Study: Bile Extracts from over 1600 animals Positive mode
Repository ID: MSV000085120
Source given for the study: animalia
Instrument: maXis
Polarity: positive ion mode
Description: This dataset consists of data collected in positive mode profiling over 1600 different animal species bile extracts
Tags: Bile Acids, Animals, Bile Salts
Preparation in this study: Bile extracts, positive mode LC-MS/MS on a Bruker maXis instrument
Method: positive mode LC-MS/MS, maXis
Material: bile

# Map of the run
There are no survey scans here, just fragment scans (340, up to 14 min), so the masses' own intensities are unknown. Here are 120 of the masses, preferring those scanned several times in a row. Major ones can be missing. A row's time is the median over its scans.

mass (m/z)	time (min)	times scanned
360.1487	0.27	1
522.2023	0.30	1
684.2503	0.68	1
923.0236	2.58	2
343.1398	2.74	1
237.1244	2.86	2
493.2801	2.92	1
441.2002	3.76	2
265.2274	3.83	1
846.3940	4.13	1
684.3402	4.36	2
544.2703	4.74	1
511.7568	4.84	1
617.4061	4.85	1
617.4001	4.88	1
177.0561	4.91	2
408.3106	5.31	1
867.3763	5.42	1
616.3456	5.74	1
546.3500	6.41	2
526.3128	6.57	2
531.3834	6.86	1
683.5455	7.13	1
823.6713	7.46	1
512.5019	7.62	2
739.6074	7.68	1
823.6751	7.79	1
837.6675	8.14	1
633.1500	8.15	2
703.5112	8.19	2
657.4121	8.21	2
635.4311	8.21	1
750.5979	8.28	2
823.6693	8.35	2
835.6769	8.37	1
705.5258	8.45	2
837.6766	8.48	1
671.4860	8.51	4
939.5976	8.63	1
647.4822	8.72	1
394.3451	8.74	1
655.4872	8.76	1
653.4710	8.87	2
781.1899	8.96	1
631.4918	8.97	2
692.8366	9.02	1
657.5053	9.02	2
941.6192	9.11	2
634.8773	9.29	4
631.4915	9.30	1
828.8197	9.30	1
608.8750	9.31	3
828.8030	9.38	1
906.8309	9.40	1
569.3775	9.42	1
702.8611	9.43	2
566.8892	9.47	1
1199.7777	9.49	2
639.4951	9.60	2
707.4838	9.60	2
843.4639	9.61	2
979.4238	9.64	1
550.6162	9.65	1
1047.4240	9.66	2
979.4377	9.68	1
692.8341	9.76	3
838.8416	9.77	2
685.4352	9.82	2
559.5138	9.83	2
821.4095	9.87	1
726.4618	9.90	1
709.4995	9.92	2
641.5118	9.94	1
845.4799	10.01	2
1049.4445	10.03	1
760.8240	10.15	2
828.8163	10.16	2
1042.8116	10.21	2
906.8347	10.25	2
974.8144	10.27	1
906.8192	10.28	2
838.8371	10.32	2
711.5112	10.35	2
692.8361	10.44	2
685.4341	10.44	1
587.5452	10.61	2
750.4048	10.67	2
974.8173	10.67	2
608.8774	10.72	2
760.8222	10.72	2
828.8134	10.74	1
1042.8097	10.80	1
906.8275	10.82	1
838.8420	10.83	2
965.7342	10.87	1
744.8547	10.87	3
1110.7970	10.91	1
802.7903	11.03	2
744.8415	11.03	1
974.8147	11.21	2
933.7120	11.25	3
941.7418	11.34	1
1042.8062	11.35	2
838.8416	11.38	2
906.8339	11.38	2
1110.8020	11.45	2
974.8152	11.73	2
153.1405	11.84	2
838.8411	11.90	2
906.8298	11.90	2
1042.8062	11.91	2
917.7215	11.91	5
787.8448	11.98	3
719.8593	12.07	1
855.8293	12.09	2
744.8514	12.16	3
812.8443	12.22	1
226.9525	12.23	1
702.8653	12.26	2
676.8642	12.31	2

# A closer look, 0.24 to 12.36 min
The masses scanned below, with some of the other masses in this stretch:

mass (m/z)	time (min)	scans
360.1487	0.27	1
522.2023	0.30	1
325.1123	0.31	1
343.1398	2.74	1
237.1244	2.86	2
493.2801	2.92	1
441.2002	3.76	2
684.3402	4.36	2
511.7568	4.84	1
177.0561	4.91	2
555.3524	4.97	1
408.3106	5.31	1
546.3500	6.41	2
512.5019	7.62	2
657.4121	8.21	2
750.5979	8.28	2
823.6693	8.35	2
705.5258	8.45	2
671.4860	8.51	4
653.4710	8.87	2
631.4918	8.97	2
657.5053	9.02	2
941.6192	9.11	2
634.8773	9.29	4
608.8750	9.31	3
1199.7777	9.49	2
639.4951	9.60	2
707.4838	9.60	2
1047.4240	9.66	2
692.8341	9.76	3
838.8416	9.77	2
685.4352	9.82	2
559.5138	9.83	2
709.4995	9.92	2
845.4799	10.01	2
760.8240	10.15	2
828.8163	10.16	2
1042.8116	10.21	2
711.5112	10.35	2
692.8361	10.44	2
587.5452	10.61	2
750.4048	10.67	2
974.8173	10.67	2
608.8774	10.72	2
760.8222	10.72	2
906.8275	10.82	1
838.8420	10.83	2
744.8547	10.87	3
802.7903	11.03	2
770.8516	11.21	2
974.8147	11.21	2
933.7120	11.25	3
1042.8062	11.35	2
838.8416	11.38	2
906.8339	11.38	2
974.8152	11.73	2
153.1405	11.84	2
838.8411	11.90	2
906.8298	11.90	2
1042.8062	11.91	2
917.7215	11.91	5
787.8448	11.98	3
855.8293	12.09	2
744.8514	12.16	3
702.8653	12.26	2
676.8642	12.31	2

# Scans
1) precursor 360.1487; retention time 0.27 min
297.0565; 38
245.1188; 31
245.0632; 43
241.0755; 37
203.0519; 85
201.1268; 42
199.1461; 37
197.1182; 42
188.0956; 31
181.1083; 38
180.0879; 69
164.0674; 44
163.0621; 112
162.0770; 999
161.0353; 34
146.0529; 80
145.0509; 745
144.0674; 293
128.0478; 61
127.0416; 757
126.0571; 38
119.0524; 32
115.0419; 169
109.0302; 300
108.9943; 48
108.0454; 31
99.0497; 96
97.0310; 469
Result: Composition C12H26NO11+; not identified further. (p = 0.98).
Annotated peaks: 245.0632: C10H13O7+; 197.1182: C11H17O3+; 180.0879: C6H14NO5+; 162.0770: C6H12NO4+

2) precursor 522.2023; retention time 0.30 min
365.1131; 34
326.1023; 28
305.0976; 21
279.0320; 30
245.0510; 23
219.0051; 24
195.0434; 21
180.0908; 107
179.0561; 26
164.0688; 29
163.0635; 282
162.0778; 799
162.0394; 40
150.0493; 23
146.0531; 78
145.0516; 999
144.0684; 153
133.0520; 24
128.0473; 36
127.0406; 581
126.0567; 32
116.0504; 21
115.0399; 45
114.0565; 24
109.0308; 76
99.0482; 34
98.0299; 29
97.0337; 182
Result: Composition C18H36NO16+; not identified further. (p = 1.00). Likely class: Organooxygen compounds.
Annotated peaks: 115.0399: C5H7O3+

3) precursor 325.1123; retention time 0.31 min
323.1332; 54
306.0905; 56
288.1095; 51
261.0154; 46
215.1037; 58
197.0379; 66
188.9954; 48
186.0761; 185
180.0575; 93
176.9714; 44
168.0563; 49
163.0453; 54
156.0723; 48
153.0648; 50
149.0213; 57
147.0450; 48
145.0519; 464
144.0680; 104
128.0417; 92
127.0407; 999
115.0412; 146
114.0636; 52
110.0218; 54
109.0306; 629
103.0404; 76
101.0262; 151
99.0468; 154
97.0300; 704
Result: Composition C12H21O10+; not identified further. Much of the strong signal is not assigned to this ion.

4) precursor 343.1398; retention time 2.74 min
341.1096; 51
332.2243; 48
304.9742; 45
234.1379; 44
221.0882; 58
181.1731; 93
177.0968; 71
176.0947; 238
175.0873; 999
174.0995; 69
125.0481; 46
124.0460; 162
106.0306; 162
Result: Tentatively 2,5-bis(pyridine-3-carbonylamino)pentanoic acid, O=C(NCCCC(NC(=O)c1cccnc1)C(=O)O)c1cccnc1 (C17H18N4O4, [M+H]+). A better scan would help confirm this. (p = 0.64).
Annotated peaks: 175.0873: C10H11N2O+
Candidates for C17H18N4O4 [M+H]+, with the chance of each: 2,5-bis(pyridine-3-carbonylamino)pentanoic acid, O=C(NCCCC(NC(=O)c1cccnc1)C(=O)O)c1cccnc1: 0.64; not listed: 0.36

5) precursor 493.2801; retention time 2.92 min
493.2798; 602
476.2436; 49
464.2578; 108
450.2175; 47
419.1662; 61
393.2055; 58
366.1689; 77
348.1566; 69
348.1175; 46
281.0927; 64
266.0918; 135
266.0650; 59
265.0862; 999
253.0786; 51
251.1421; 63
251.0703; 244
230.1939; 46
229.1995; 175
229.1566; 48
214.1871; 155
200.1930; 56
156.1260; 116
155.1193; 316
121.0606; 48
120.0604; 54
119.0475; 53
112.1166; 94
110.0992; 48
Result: C28H37N4O4+; most likely C28H36N4O4 as [M+H]+. No structure assigned. A better scan would help confirm this. (p = 0.87).
Annotated peaks: 493.2798: precursor; 464.2578: C27H34N3O4+ loss of CH3N; 366.1689: C22H24NO4+; 348.1566: C22H22NO3+; 281.0927: C16H13N2O3+; 265.0862: C17H13O3+; 251.1421: C18H19O+; 251.0703: C16H11O3+; 121.0606: C3H9N2O3+
Candidates for C28H36N4O4 [M+H]+, with the chance of each: O=C1C2c3cc(ccc3OC2c2ccc(O)cc2)C2CC(O)=NCCCN1CCCCNCCCN2: 0.22; O=C1CC2NCCCNCCCCN(CCCN1)C(=O)C=Cc1ccc(O)c(c1)Oc1ccc2cc1: 0.12; O=C1CC2NCCCNCCCCN(CCCN1)C(=O)C1c3c(cccc32)OC1c1ccc(O)cc1: 0.12; not listed: 0.54

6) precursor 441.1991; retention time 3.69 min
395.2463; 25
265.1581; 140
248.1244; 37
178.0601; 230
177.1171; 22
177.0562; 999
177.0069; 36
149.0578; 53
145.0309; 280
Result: Best structure, with high confidence: Diferuloyl putrescine, COc1cc(C=CC(=O)NCCCCNC(=O)C=Cc2ccc(O)c(OC)c2)ccc1O (C24H28N2O6, [M+H]+). (p = 0.93). Likely class: Cinnamic acids and derivatives.
Annotated peaks: 265.1581: C19H21O+
Candidates for C24H28N2O6 [M+H]+, with the chance of each: Diferuloyl putrescine, COc1cc(C=CC(=O)NCCCCNC(=O)C=Cc2ccc(O)c(OC)c2)ccc1O: 0.93; not listed: 0.07

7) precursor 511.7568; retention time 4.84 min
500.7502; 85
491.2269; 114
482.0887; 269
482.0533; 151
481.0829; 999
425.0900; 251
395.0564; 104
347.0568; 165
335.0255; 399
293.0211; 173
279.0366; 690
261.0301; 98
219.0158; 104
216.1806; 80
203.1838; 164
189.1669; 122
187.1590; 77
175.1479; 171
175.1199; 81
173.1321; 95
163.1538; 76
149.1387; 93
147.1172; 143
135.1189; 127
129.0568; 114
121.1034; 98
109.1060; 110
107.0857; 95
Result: Small ions: 163.1538 C6H19N4O+, 149.1387 C5H17N4O+, 147.1172 C11H15+, 107.0857 C8H11+. No confident formula. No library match.

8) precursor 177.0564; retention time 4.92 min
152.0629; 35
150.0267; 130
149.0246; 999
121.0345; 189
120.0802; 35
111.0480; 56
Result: Tentative composition C7H13O3S+. Possibly formed in the source. Much of the strong signal is not assigned to this ion.

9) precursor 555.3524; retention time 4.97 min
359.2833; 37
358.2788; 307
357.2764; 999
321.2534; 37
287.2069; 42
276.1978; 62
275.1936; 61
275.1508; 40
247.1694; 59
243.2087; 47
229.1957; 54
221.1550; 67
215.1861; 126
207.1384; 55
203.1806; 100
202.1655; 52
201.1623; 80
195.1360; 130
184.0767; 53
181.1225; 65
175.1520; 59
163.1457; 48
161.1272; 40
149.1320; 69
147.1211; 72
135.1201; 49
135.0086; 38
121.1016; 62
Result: C30H51O9+; most likely C30H50O9 as [M+H]+. No structure assigned. (p = 0.95). Likely class: Steroids and steroid derivatives.
Annotated peaks: 357.2764: C24H37O2+; 247.1694: C16H23O2+; 243.2087: C18H27+; 229.1957: C17H25+; 221.1550: C14H21O2+; 207.1384: C13H19O2+; 203.1806: C15H23+; 201.1623: C15H21+; 195.1360: C12H19O2+; 181.1225: C11H17O2+; 149.1320: C11H17+; 121.1016: C9H13+
Candidates for C30H50O9 [M+H]+, with the chance of each: CC(CCC(=O)O)C1CCC2C3CC(OC4OC(CO)C(O)C(O)C4O)C4CC(O)CCC4(C)C3CCC12C: 0.15; CC(CCC(=O)O)C1CCC2C3CCC4CC(OC5OC(CO)C(O)C(O)C5O)CCC4(C)C3CC(O)C12C: 0.09; chenodeoxycholic acid-3-O-glucoside, CC(CCC(=O)O)C1CCC2C3C(O)CC4CC(OC5OC(CO)C(O)C(O)C5O)CCC4(C)C3CCC12C: 0.06; not listed: 0.70

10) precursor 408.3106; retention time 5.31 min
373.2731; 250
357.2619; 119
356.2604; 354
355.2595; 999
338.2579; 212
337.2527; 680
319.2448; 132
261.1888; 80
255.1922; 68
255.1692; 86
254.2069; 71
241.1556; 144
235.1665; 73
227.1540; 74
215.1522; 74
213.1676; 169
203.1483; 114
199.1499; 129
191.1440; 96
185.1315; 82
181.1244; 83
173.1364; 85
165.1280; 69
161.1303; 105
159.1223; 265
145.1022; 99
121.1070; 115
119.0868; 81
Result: Tentative composition C24H42NO4+. (p = 0.84).
Annotated peaks: 373.2731: C24H37O3+ loss of H2O + NH3; 355.2595: C24H35O2+ loss of 2 H2O + NH3; 337.2527: C24H33O+; 191.1440: C13H19O+; 185.1315: C14H17+; 165.1280: C11H17O+; 145.1022: C11H13+; 119.0868: C9H11+

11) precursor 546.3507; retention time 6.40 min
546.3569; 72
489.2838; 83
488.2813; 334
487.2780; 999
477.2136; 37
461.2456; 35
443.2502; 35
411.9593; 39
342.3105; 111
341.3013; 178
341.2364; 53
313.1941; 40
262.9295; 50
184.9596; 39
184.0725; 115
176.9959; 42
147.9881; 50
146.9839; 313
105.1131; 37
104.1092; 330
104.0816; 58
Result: Tentatively the lipid LPC 18:0 (C26H54NO7P, [M+Na]+). (p = 0.53).
Annotated peaks: 546.3569: precursor; 487.2780: C23H45NaO7P+ loss of C3H9N; 341.3013: C21H41O3+; 146.9839: C4H4O4P+

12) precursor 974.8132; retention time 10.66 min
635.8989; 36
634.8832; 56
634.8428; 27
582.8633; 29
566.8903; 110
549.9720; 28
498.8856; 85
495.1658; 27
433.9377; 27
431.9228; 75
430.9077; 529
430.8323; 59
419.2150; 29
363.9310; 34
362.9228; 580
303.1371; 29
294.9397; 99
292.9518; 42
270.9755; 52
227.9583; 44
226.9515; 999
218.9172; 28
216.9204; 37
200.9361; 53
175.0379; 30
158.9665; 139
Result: Tentative composition C63H108NO6+. A better scan would help confirm this. Much of the strong signal is not assigned to this ion.

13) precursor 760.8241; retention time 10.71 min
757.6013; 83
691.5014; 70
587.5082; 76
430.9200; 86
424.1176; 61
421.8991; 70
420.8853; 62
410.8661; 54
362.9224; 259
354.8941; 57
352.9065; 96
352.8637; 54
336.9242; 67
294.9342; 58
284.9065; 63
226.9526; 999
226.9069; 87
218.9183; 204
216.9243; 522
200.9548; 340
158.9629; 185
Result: Likely salt cluster ion: C10H10O20ClNa12+. (p = 0.61)

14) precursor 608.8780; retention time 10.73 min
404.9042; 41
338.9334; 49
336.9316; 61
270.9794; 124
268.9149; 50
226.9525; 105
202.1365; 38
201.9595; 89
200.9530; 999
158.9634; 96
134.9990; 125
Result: Reads as inorganic or metal-containing ion. (p = 0.80)

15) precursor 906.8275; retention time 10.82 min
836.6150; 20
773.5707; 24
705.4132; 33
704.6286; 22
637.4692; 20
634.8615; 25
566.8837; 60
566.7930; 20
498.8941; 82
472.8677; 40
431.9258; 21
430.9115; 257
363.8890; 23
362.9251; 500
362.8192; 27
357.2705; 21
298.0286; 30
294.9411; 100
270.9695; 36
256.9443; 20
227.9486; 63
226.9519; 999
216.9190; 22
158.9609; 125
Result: Reads as salt cluster ion. (p = 0.90)

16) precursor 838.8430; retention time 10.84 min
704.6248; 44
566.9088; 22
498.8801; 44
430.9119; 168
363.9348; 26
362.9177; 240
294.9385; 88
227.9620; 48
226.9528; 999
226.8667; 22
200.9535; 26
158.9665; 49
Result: Reads as salt cluster ion. (p = 0.89)

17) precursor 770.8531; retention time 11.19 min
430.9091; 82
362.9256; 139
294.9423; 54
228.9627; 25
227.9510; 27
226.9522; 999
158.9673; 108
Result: Reads as salt cluster ion. A better scan would help confirm this. (p = 0.88)

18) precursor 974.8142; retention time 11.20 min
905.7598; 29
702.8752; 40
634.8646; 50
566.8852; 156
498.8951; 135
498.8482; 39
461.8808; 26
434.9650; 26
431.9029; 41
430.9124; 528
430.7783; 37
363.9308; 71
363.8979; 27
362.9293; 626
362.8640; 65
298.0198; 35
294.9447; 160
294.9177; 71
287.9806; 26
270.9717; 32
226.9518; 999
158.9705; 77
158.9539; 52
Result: Tentative composition C63H108NO6+. A better scan would help confirm this. Much of the strong signal is not assigned to this ion.

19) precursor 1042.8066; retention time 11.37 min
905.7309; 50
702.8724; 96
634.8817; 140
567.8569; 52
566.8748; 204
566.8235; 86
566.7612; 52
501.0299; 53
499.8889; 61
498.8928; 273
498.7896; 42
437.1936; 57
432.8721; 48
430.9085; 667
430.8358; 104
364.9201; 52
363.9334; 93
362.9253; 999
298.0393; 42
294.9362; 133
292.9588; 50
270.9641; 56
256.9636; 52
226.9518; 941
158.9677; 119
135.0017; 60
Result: Reads as salt cluster ion. A better scan would help confirm this. (p = 0.69)

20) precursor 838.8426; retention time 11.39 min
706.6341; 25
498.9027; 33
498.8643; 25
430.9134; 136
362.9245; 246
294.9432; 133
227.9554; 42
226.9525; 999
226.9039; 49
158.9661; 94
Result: Reads as salt cluster ion. (p = 0.89)

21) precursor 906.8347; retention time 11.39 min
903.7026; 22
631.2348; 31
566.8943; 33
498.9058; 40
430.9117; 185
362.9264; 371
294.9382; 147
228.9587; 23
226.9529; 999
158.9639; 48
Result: Likely salt cluster ion: C13H9O22F6Na12+. A better scan would help confirm this. (p = 0.76)

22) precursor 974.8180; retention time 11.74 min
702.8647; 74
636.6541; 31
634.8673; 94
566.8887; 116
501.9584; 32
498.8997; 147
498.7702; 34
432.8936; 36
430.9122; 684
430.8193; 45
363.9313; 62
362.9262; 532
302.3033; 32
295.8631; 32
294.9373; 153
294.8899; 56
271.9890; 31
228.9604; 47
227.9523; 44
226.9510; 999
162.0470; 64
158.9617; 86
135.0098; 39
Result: Reads as salt cluster ion. (p = 0.65)

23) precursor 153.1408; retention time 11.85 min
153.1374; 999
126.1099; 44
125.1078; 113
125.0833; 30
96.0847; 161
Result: Composition C9H17N2+; not identified further.

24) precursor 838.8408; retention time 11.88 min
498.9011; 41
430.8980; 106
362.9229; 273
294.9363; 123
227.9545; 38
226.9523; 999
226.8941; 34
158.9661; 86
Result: Reads as salt cluster ion. (p = 0.89)

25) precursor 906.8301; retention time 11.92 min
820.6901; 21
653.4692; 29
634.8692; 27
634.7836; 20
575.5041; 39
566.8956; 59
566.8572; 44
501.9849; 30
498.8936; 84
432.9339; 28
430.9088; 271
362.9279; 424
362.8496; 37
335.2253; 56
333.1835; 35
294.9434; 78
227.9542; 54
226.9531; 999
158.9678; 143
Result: Reads as salt cluster ion. (p = 0.90)

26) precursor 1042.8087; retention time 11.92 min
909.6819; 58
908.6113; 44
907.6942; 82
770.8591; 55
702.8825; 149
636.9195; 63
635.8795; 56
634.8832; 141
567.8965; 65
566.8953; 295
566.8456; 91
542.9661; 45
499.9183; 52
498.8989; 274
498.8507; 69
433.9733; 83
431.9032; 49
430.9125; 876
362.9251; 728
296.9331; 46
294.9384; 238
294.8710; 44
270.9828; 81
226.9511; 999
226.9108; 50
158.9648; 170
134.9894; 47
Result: Likely salt cluster ion: C15H13O28F3Na15+. (p = 0.95)

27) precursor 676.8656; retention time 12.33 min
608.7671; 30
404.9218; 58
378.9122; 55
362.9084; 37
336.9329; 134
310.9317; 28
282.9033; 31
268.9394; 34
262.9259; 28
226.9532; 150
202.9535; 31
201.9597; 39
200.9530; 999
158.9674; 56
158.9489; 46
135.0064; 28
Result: Reads as inorganic or metal-containing ion. (p = 0.80)

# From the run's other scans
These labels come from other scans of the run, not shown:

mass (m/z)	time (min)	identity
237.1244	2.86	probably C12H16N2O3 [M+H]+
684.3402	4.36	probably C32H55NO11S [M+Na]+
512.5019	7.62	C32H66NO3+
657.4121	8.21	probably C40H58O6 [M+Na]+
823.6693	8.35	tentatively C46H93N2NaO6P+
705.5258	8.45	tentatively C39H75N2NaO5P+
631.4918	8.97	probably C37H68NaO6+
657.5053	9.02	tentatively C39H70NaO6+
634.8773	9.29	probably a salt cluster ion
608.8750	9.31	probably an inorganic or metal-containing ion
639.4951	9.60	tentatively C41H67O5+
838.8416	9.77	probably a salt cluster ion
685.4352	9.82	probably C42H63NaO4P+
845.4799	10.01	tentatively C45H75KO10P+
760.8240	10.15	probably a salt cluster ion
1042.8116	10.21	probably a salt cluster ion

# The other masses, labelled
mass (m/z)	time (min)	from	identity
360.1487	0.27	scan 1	C12H26NO11+
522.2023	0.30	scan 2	C18H36NO16+
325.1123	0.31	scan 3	probably C12H21O10+ (the spectrum may be mixed)
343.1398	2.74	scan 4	tentatively 2,5-bis(pyridine-3-carbonylamino)pentanoic acid, C17H18N4O4 [M+H]+
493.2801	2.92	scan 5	probably C28H36N4O4 [M+H]+
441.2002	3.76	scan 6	Diferuloyl putrescine, C24H28N2O6 [M+H]+
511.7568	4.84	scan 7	no label
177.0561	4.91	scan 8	tentatively C7H13O3S+ (the spectrum may be mixed)
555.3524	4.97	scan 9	probably C30H50O9 [M+H]+
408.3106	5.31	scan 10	tentatively C24H42NO4+
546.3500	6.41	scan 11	tentatively LPC 18:0, C26H54NO7P [M+Na]+
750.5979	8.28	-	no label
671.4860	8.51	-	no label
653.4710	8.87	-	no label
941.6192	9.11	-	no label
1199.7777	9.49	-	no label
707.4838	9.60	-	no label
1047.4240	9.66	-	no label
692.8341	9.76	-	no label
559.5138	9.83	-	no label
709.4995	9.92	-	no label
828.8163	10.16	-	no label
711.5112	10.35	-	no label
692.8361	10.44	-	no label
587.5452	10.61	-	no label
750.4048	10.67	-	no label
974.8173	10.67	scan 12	tentatively C63H108NO6+ (the spectrum may be mixed)
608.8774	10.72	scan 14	probably an inorganic or metal-containing ion
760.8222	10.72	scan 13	probably a salt cluster ion
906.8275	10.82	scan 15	probably a salt cluster ion
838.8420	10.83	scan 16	probably a salt cluster ion
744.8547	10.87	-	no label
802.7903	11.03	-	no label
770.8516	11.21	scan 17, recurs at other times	probably a salt cluster ion (perhaps background, or a peak's tail)
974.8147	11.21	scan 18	tentatively C63H108NO6+ (the spectrum may be mixed)
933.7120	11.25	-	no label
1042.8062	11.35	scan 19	probably a salt cluster ion
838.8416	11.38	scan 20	probably a salt cluster ion
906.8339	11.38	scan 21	probably a salt cluster ion
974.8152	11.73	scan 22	probably a salt cluster ion
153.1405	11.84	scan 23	probably C9H17N2+
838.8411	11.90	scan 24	probably a salt cluster ion
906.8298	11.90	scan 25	probably a salt cluster ion
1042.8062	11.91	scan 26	probably a salt cluster ion
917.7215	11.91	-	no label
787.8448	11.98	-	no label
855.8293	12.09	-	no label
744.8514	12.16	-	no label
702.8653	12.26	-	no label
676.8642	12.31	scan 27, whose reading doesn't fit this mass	no label